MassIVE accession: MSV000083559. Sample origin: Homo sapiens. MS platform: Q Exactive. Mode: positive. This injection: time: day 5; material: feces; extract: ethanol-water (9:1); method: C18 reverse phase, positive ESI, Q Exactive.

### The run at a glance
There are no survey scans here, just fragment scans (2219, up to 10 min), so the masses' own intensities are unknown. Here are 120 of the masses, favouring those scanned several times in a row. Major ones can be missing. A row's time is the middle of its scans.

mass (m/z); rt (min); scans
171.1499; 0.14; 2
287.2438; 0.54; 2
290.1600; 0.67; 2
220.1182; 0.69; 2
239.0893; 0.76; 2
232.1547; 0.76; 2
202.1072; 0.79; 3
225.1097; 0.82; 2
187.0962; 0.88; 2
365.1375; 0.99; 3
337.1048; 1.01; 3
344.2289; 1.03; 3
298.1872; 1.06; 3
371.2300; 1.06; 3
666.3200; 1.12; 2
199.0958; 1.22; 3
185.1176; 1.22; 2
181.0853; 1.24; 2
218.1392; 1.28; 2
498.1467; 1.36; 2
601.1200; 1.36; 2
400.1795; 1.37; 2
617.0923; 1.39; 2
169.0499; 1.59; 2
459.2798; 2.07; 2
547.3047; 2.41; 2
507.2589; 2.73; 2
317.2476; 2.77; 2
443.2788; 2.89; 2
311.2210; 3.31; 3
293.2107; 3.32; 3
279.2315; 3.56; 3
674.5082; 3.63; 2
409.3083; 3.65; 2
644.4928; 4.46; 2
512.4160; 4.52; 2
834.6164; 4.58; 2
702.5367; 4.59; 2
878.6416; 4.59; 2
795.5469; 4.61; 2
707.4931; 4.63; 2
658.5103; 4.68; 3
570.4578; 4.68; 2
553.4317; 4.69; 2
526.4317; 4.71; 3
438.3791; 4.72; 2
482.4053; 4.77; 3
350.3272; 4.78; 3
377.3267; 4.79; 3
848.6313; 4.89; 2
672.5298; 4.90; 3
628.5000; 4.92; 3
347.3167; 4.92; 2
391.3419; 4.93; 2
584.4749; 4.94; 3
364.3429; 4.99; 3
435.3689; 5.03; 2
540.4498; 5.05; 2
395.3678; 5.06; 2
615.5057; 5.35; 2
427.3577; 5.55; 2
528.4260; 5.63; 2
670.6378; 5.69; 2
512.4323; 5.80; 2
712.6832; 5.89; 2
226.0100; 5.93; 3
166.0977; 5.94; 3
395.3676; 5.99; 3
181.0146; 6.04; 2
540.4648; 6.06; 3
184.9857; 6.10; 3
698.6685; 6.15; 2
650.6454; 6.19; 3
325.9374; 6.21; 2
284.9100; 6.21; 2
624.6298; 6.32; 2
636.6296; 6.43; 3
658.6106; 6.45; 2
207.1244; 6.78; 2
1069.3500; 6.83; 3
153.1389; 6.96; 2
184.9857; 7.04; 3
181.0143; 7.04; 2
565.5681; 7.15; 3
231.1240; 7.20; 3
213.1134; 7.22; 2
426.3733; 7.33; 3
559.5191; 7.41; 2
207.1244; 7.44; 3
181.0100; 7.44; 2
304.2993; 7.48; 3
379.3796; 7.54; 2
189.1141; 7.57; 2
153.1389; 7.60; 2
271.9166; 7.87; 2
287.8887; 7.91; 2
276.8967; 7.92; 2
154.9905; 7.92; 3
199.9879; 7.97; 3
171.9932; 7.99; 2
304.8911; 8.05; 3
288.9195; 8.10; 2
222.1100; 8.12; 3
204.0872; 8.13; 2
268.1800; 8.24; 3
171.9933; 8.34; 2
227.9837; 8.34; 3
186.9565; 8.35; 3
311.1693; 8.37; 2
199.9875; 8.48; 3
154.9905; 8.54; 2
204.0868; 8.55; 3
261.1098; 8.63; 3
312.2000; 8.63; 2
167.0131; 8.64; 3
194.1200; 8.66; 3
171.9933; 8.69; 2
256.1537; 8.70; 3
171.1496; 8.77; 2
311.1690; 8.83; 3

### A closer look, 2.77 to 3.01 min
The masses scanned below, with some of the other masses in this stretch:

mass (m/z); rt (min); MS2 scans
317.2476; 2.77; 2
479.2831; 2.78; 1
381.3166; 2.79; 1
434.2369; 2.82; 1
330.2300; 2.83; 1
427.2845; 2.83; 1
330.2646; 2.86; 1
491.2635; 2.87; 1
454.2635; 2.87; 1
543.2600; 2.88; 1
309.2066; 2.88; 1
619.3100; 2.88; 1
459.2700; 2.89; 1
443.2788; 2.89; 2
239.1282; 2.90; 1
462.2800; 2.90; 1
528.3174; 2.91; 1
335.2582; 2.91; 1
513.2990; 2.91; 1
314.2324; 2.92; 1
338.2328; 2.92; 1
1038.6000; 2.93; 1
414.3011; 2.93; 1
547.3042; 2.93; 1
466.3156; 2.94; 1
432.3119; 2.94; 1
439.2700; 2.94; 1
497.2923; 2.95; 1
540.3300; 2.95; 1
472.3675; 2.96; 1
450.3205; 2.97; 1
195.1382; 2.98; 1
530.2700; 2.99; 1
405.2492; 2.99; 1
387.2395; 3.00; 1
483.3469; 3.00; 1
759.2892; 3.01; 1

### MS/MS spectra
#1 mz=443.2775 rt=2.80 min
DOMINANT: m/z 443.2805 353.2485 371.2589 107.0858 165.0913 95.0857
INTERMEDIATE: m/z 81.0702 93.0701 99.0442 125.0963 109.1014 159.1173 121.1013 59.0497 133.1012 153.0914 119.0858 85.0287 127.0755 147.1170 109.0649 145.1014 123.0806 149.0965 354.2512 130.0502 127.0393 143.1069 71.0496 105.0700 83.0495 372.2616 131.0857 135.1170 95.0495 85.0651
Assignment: Best ion formula, uncertain: C27H39O5+. This scan alone may not settle the call.
Assigned peaks:
- 443.2805 precursor
- 371.2589 C24H35O3+ loss of C3H4O2
- 353.2485 C24H33O2+ loss of C3H6O3
- 165.0913 C10H13O2+
- 159.1173 C12H15+
- 153.0914 C9H13O2+
- 149.0965 C10H13O+
- 147.1170 C11H15+
- 145.1014 C11H13+
- 143.1069 C8H15O2+
- 135.1170 C10H15+
- 133.1012 C10H13+
- 131.0857 C10H11+
- 127.0755 C7H11O2+
- 127.0393 C6H7O3+
- 125.0963 C8H13O+
- 123.0806 C8H11O+
- 121.1013 C9H13+
- 119.0858 C9H11+
- 109.1014 C8H13+
- 109.0649 C7H9O+
- 107.0858 C8H11+
- 105.0700 C8H9+
- 99.0442 C5H7O2+
- 95.0857 C7H11+
- 95.0495 C6H7O+
- 93.0701 C7H9+
- 85.0651 C5H9O+
- 85.0287 C4H5O2+
- 83.0495 C5H7O+
- 81.0702 C6H9+
- 71.0496 C4H7O+
- 59.0497 C3H7O+

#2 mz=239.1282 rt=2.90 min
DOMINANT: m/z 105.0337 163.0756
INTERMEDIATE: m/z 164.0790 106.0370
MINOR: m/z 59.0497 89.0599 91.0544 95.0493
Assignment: C13H19O4+; most likely C13H18O4 as [M+H]+. No structure assigned. Likely class: Benzene and substituted derivatives.
Assigned peaks:
- 163.0756 C10H11O2+ loss of C3H8O2
- 105.0337 C7H5O+

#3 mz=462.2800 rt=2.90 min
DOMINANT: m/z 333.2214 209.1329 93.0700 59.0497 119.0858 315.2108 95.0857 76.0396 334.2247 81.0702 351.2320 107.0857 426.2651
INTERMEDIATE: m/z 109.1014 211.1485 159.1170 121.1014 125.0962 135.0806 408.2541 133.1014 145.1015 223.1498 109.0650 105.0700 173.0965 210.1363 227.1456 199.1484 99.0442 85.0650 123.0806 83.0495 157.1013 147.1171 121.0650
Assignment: Fragments with one fitting formula: 159.1170 C12H15+, 157.1013 C12H13+, 147.1171 C11H15+, 145.1015 C11H13+, 133.1014 C10H13+, 121.1014 C9H13+, 119.0858 C9H11+, 109.1014 C8H13+, 107.0857 C8H11+, 105.0700 C8H9+, 95.0857 C7H11+, 93.0700 C7H9+, 83.0495 C5H7O+, 81.0702 C6H9+, 76.0396 C2H6NO2+, 59.0497 C3H7O+.

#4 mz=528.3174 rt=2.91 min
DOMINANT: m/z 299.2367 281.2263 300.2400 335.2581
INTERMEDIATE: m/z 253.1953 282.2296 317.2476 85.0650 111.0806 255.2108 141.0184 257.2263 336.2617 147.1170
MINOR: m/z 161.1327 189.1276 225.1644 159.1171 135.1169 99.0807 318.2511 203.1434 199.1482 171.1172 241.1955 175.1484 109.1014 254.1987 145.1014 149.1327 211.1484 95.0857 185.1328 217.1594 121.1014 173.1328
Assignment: C27H46NO9+; most likely C27H42O9 as [M+NH4]+. No structure assigned. Likely class: Steroids and steroid derivatives.
Assigned peaks:
- 335.2581 C21H35O3+
- 317.2476 C21H33O2+
- 299.2367 C21H31O+
- 281.2263 C21H29+
- 257.2263 C19H29+
- 255.2108 C19H27+
- 253.1953 C19H25+
- 189.1276 C13H17O+
- 161.1327 C12H17+
- 147.1170 C11H15+
- 141.0184 C6H5O4+
- 111.0806 C7H11O+
- 85.0650 C5H9O+

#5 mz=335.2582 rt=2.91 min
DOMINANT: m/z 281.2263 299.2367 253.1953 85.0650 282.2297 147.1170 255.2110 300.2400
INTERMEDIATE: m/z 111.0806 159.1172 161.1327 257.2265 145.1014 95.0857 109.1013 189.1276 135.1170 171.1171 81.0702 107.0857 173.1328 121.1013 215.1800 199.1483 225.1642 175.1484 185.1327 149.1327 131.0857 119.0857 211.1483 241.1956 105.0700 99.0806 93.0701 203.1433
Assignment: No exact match. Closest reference: aphidicolin, CC1(CO)C(O)CCC2(C)C1CCC1CC3CC12CCC3(O)CO ([M+H-H2O]+ 321.2424), shifted by +14.0157 (+CH2). Ion formula C21H35O3+. Treat the relationship as a lead only.
Assigned peaks:
- 299.2367 C21H31O+ loss of 2 H2O
- 281.2263 C21H29+ loss of 3 H2O
- 257.2265 C19H29+ loss of C2H6O3
- 255.2110 C19H27+
- 253.1953 C19H25+
- 241.1956 C18H25+
- 215.1800 C16H23+
- 203.1433 C14H19O+
- 189.1276 C13H17O+
- 175.1484 C13H19+
- 173.1328 C13H17+
- 171.1171 C13H15+
- 161.1327 C12H17+
- 159.1172 C12H15+
- 149.1327 C11H17+
- 147.1170 C11H15+
- 145.1014 C11H13+
- 135.1170 C10H15+
- 131.0857 C10H11+
- 121.1013 C9H13+
- 119.0857 C9H11+
- 109.1013 C8H13+
- 107.0857 C8H11+
- 105.0700 C8H9+
- 95.0857 C7H11+
- 93.0701 C7H9+
- 81.0702 C6H9+

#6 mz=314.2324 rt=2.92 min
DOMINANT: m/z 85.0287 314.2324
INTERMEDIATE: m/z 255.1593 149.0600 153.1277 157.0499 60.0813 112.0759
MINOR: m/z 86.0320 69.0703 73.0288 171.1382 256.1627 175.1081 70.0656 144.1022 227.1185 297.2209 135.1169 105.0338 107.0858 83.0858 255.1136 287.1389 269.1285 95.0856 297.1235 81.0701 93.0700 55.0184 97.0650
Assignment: Lipid: CAR 10:1 (C17H31NO4, [M+H]+). Double-bond position and branching are not determined.
Assigned peaks:
- 314.2324 precursor
- 255.1593 C14H23O4+ loss of C3H9N
- 157.0499 C7H9O4+
- 153.1277 C10H17O+
- 149.0600 C9H9O2+
- 112.0759 C6H10NO+
- 85.0287 C4H5O2+
- 60.0813 C3H10N+

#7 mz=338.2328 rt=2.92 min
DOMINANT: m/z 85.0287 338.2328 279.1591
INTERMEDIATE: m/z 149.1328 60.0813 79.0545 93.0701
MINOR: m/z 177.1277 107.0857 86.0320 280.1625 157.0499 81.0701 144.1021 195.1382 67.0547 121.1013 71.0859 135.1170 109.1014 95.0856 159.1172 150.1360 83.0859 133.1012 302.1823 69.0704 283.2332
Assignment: Level 3: CAR 12:3 | C19H31NO4 | [M+H]+.
Assigned peaks:
- 338.2328 precursor
- 279.1591 C16H23O4+ loss of C3H9N
- 177.1277 C12H17O+
- 149.1328 C11H17+
- 107.0857 C8H11+
- 93.0701 C7H9+
- 85.0287 C4H5O2+
- 79.0545 C6H7+
- 60.0813 C3H10N+

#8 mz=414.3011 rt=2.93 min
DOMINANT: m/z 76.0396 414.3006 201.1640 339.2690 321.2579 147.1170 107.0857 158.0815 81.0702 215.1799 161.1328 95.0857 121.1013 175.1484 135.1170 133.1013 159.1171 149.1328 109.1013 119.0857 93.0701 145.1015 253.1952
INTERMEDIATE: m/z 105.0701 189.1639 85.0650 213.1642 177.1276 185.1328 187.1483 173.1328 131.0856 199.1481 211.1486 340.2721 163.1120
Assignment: The ion is C26H40NO3+. Likely class: Steroids and steroid derivatives.
Assigned peaks:
- 414.3006 precursor
- 339.2690 C24H35O+ loss of C2H5NO2
- 321.2579 C24H33+ loss of C2H7NO3
- 253.1952 C19H25+
- 215.1799 C16H23+
- 213.1642 C16H21+
- 211.1486 C16H19+
- 201.1640 C15H21+
- 199.1481 C15H19+
- 189.1639 C14H21+
- 187.1483 C14H19+
- 185.1328 C14H17+
- 177.1276 C12H17O+
- 175.1484 C13H19+
- 173.1328 C13H17+
- 163.1120 C11H15O+
- 161.1328 C12H17+
- 159.1171 C12H15+
- 158.0815 C7H12NO3+
- 149.1328 C11H17+
- 147.1170 C11H15+
- 145.1015 C11H13+
- 135.1170 C10H15+
- 133.1013 C10H13+
- 131.0856 C10H11+
- 121.1013 C9H13+
- 119.0857 C9H11+
- 109.1013 C8H13+
- 107.0857 C8H11+
- 105.0701 C8H9+
- 95.0857 C7H11+
- 93.0701 C7H9+
- 85.0650 C5H9O+
- 81.0702 C6H9+
- 76.0396 C2H6NO2+

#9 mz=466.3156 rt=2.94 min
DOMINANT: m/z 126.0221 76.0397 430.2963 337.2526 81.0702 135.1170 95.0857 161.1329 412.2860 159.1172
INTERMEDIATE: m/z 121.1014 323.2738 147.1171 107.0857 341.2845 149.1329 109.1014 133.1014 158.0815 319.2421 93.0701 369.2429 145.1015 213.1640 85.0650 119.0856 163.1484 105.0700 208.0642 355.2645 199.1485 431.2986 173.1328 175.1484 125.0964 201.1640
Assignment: The ion is C26H44NO6+.
Assigned peaks:
- 430.2963 C26H40NO4+ loss of 2 H2O
- 412.2860 C26H38NO3+ loss of 3 H2O
- 369.2429 C24H33O3+
- 355.2645 C24H35O2+
- 341.2845 C24H37O+
- 337.2526 C24H33O+
- 323.2738 C24H35+
- 319.2421 C24H31+
- 213.1640 C16H21+
- 201.1640 C15H21+
- 199.1485 C15H19+
- 175.1484 C13H19+
- 173.1328 C13H17+
- 163.1484 C12H19+
- 161.1329 C12H17+
- 159.1172 C12H15+
- 158.0815 C7H12NO3+
- 149.1329 C11H17+
- 147.1171 C11H15+
- 145.1015 C11H13+
- 135.1170 C10H15+
- 133.1014 C10H13+
- 125.0964 C8H13O+
- 121.1014 C9H13+
- 119.0856 C9H11+
- 109.1014 C8H13+
- 107.0857 C8H11+
- 105.0700 C8H9+
- 95.0857 C7H11+
- 93.0701 C7H9+
- 85.0650 C5H9O+
- 81.0702 C6H9+
- 76.0397 C2H6NO2+

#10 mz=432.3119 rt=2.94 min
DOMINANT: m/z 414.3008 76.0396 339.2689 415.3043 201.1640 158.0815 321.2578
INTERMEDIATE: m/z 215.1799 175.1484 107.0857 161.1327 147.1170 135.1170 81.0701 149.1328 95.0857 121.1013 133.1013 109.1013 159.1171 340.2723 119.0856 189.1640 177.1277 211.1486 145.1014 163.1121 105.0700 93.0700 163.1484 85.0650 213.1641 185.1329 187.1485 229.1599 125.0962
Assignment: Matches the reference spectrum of Glycoursodeoxycholic acid. Formula C26H43NO5, ion [M+H-H2O]+, structure CC(CCC(=O)NCC(=O)O)C1CCC2C3C(O)CC4CC(O)CCC4(C)C3CCC12C. Belongs to Lipids and lipid-like molecules > Steroids and steroid derivatives.
Assigned peaks:
- 414.3008 C26H40NO3+ loss of H2O
- 339.2689 C24H35O+ loss of C2H7NO3
- 321.2578 C24H33+
- 229.1599 C16H21O+
- 215.1799 C16H23+
- 213.1641 C16H21+
- 211.1486 C16H19+
- 201.1640 C15H21+
- 189.1640 C14H21+
- 187.1485 C14H19+
- 185.1329 C14H17+
- 177.1277 C12H17O+
- 175.1484 C13H19+
- 163.1484 C12H19+
- 163.1121 C11H15O+
- 161.1327 C12H17+
- 159.1171 C12H15+
- 158.0815 C7H12NO3+ from *C(C)CCC(=O)NCC(=O)O
- 149.1328 C11H17+
- 147.1170 C11H15+
- 145.1014 C11H13+
- 135.1170 C10H15+
- 133.1013 C10H13+
- 121.1013 C9H13+
- 119.0856 C9H11+
- 109.1013 C8H13+
- 107.0857 C8H11+
- 105.0700 C8H9+
- 95.0857 C7H11+
- 93.0700 C7H9+
- 81.0701 C6H9+
- 76.0396 C2H6NO2+

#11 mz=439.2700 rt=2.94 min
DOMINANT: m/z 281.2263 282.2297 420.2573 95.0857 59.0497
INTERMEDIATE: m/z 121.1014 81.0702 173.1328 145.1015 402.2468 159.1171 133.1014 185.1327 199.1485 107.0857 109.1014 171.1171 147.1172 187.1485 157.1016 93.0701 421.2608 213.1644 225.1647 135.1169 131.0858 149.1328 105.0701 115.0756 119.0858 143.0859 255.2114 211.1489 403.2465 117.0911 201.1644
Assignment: Best ion formula, uncertain: C24H39O7+.
Assigned peaks:
- 403.2465 C24H35O5+ loss of 2 H2O
- 281.2263 C21H29+
- 255.2114 C19H27+
- 225.1647 C17H21+
- 213.1644 C16H21+
- 211.1489 C16H19+
- 201.1644 C15H21+
- 199.1485 C15H19+
- 187.1485 C14H19+
- 185.1327 C14H17+
- 173.1328 C13H17+
- 171.1171 C13H15+
- 159.1171 C12H15+
- 157.1016 C12H13+
- 149.1328 C11H17+
- 147.1172 C11H15+
- 145.1015 C11H13+
- 143.0859 C11H11+
- 135.1169 C10H15+
- 133.1014 C10H13+
- 131.0858 C10H11+
- 121.1014 C9H13+
- 119.0858 C9H11+
- 117.0911 C6H13O2+
- 115.0756 C6H11O2+
- 109.1014 C8H13+
- 107.0857 C8H11+
- 105.0701 C8H9+
- 95.0857 C7H11+
- 93.0701 C7H9+
- 81.0702 C6H9+
- 59.0497 C3H7O+

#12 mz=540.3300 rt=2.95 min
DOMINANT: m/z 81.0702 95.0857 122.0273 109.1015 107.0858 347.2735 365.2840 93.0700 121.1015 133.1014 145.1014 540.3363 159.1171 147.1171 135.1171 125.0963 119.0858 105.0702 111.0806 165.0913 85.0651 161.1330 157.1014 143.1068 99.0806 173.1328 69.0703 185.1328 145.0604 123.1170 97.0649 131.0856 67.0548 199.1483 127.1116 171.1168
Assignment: Fragments with one fitting formula: 173.1328 C13H17+, 171.1168 C13H15+, 161.1330 C12H17+, 159.1171 C12H15+, 157.1014 C12H13+, 147.1171 C11H15+, 145.1014 C11H13+, 145.0604 C5H9N2O3+, 135.1171 C10H15+, 133.1014 C10H13+, 131.0856 C10H11+, 123.1170 C9H15+, 121.1015 C9H13+, 119.0858 C9H11+, 109.1015 C8H13+, 107.0858 C8H11+, 105.0702 C8H9+, 95.0857 C7H11+, 93.0700 C7H9+, 81.0702 C6H9+, 69.0703 C5H9+, 67.0548 C5H7+. Tentative formulas, best first: C25H51NO9P+, score 0.44.

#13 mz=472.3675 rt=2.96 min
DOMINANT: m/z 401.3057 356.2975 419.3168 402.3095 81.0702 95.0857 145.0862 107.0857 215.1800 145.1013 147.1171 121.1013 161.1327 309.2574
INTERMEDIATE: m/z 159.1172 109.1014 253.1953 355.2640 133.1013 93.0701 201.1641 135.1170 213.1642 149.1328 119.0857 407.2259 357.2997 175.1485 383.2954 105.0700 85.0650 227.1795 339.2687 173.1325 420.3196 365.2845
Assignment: Best ion formula, uncertain: C26H50NO6+. Likely class: Steroids and steroid derivatives.
Assigned peaks:
- 419.3168 C26H43O4+ loss of 2 H2O + NH3
- 401.3057 C26H41O3+
- 383.2954 C26H39O2+
- 356.2975 C24H38NO+
- 355.2640 C24H35O2+
- 339.2687 C24H35O+
- 309.2574 C23H33+
- 253.1953 C19H25+
- 227.1795 C17H23+
- 215.1800 C16H23+
- 213.1642 C16H21+
- 201.1641 C15H21+
- 175.1485 C13H19+
- 173.1325 C13H17+
- 161.1327 C12H17+
- 159.1172 C12H15+
- 149.1328 C11H17+
- 147.1171 C11H15+
- 145.1013 C11H13+
- 145.0862 C7H13O3+
- 135.1170 C10H15+
- 133.1013 C10H13+
- 121.1013 C9H13+
- 119.0857 C9H11+
- 109.1014 C8H13+
- 107.0857 C8H11+
- 105.0700 C8H9+
- 95.0857 C7H11+
- 93.0701 C7H9+
- 85.0650 C5H9O+
- 81.0702 C6H9+

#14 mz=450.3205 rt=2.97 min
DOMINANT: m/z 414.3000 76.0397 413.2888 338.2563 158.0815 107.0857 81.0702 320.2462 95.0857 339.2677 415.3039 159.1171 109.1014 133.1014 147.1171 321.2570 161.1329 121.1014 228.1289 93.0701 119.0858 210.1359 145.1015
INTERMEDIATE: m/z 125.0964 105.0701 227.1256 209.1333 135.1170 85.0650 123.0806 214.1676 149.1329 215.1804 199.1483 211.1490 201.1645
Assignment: Elutes with scan 10, and the two masses fit one molecule, C26H43NO5, as [M+H-H2O]+ there and [M+H]+ here. [M+H]+ of C26H43NO5: Glycoursodeoxycholic acid, CC(CCC(=O)NCC(=O)O)C1CCC2C3C(O)CC4CC(O)CCC4(C)C3CCC12C, or an isomer much like it. Likely class: Steroids and steroid derivatives.
Assigned peaks:
- 414.3000 C26H40NO3+ loss of 2 H2O
- 339.2677 C24H35O+
- 321.2570 C24H33+
- 215.1804 C16H23+
- 211.1490 C16H19+
- 209.1333 C16H17+
- 201.1645 C15H21+
- 199.1483 C15H19+
- 161.1329 C12H17+
- 159.1171 C12H15+
- 158.0815 C7H12NO3+
- 149.1329 C11H17+
- 147.1171 C11H15+
- 145.1015 C11H13+
- 135.1170 C10H15+
- 133.1014 C10H13+
- 125.0964 C8H13O+
- 123.0806 C8H11O+
- 121.1014 C9H13+
- 119.0858 C9H11+
- 109.1014 C8H13+
- 107.0857 C8H11+
- 105.0701 C8H9+
- 95.0857 C7H11+
- 93.0701 C7H9+
- 85.0650 C5H9O+
- 81.0702 C6H9+
- 76.0397 C2H6NO2+

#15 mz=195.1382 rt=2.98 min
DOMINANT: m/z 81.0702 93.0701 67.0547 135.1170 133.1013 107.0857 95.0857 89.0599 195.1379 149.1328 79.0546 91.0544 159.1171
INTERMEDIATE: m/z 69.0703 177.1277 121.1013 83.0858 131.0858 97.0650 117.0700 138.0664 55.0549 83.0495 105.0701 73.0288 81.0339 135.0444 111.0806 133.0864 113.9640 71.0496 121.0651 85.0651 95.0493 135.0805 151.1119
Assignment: The ion is C12H19O2+.
Assigned peaks:
- 195.1379 precursor
- 177.1277 C12H17O+ loss of H2O
- 159.1171 C12H15+ loss of 2 H2O
- 151.1119 C10H15O+ loss of C2H4O
- 149.1328 C11H17+ loss of CH2O2
- 135.1170 C10H15+ loss of C2H4O2
- 135.0805 C9H11O+ loss of C3H8O
- 133.1013 C10H13+ loss of C2H6O2
- 131.0858 C10H11+
- 121.1013 C9H13+ loss of C3H6O2
- 121.0651 C8H9O+ loss of C4H10O
- 117.0700 C9H9+
- 111.0806 C7H11O+ loss of C5H8O
- 107.0857 C8H11+ loss of C4H8O2
- 105.0701 C8H9+ loss of C4H10O2
- 97.0650 C6H9O+ loss of C6H10O
- 95.0857 C7H11+
- 95.0493 C6H7O+
- 93.0701 C7H9+
- 91.0544 C7H7+
- 85.0651 C5H9O+
- 83.0858 C6H11+
- 83.0495 C5H7O+
- 81.0702 C6H9+
- 81.0339 C5H5O+
- 79.0546 C6H7+
- 73.0288 C3H5O2+
- 71.0496 C4H7O+
- 69.0703 C5H9+
- 67.0547 C5H7+
- 55.0549 C4H7+

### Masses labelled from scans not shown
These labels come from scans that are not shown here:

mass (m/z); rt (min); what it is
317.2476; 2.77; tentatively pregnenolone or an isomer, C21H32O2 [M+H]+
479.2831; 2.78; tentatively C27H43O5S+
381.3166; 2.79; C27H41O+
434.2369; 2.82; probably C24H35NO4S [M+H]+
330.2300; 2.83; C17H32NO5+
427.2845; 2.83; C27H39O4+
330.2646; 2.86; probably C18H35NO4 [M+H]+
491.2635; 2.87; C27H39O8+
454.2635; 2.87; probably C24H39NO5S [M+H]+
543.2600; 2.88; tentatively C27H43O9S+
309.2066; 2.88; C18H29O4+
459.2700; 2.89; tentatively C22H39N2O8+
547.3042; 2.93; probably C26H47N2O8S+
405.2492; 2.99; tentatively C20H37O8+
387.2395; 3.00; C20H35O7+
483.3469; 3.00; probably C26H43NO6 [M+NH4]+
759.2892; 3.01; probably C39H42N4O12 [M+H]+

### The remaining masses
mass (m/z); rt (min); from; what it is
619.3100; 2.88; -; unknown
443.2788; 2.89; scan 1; tentatively C27H39O5+
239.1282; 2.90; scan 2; probably C13H18O4 [M+H]+
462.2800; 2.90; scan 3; unknown
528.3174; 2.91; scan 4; probably C27H42O9 [M+NH4]+
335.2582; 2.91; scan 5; C21H35O3+
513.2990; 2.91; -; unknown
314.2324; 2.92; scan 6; CAR 10:1, C17H31NO4 [M+H]+
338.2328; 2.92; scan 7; CAR 12:3, C19H31NO4 [M+H]+
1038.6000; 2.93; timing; probably [2M+NH4]+ of the molecule that gives 528.3174 (C27H42O9)
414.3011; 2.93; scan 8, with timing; probably [M+H-2H2O]+ of the molecule that gives 450.3205 (Glycoursodeoxycholic acid or an isomer)
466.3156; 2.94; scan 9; C26H44NO6+
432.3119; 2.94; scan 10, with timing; probably [M+H-H2O]+ of the molecule that gives 450.3205 (Glycoursodeoxycholic acid or an isomer)
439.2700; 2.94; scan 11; tentatively C24H39O7+
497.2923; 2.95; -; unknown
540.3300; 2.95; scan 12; unknown
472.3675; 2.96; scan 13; tentatively C26H50NO6+
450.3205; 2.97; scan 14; Glycoursodeoxycholic acid or an isomer, C26H43NO5 [M+H]+
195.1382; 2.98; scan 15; C12H19O2+
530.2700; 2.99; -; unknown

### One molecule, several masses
- At 2.91 min, 2 masses probably come from one molecule, C27H42O9: 528.3174 [M+NH4]+ and 1038.6000 [2M+NH4]+.
- At 2.97 min, 3 masses probably come from one molecule, Glycoursodeoxycholic acid or an isomer (C26H43NO5): 450.3205 [M+H]+, 432.3119 [M+H-H2O]+ and 414.3011 [M+H-2H2O]+.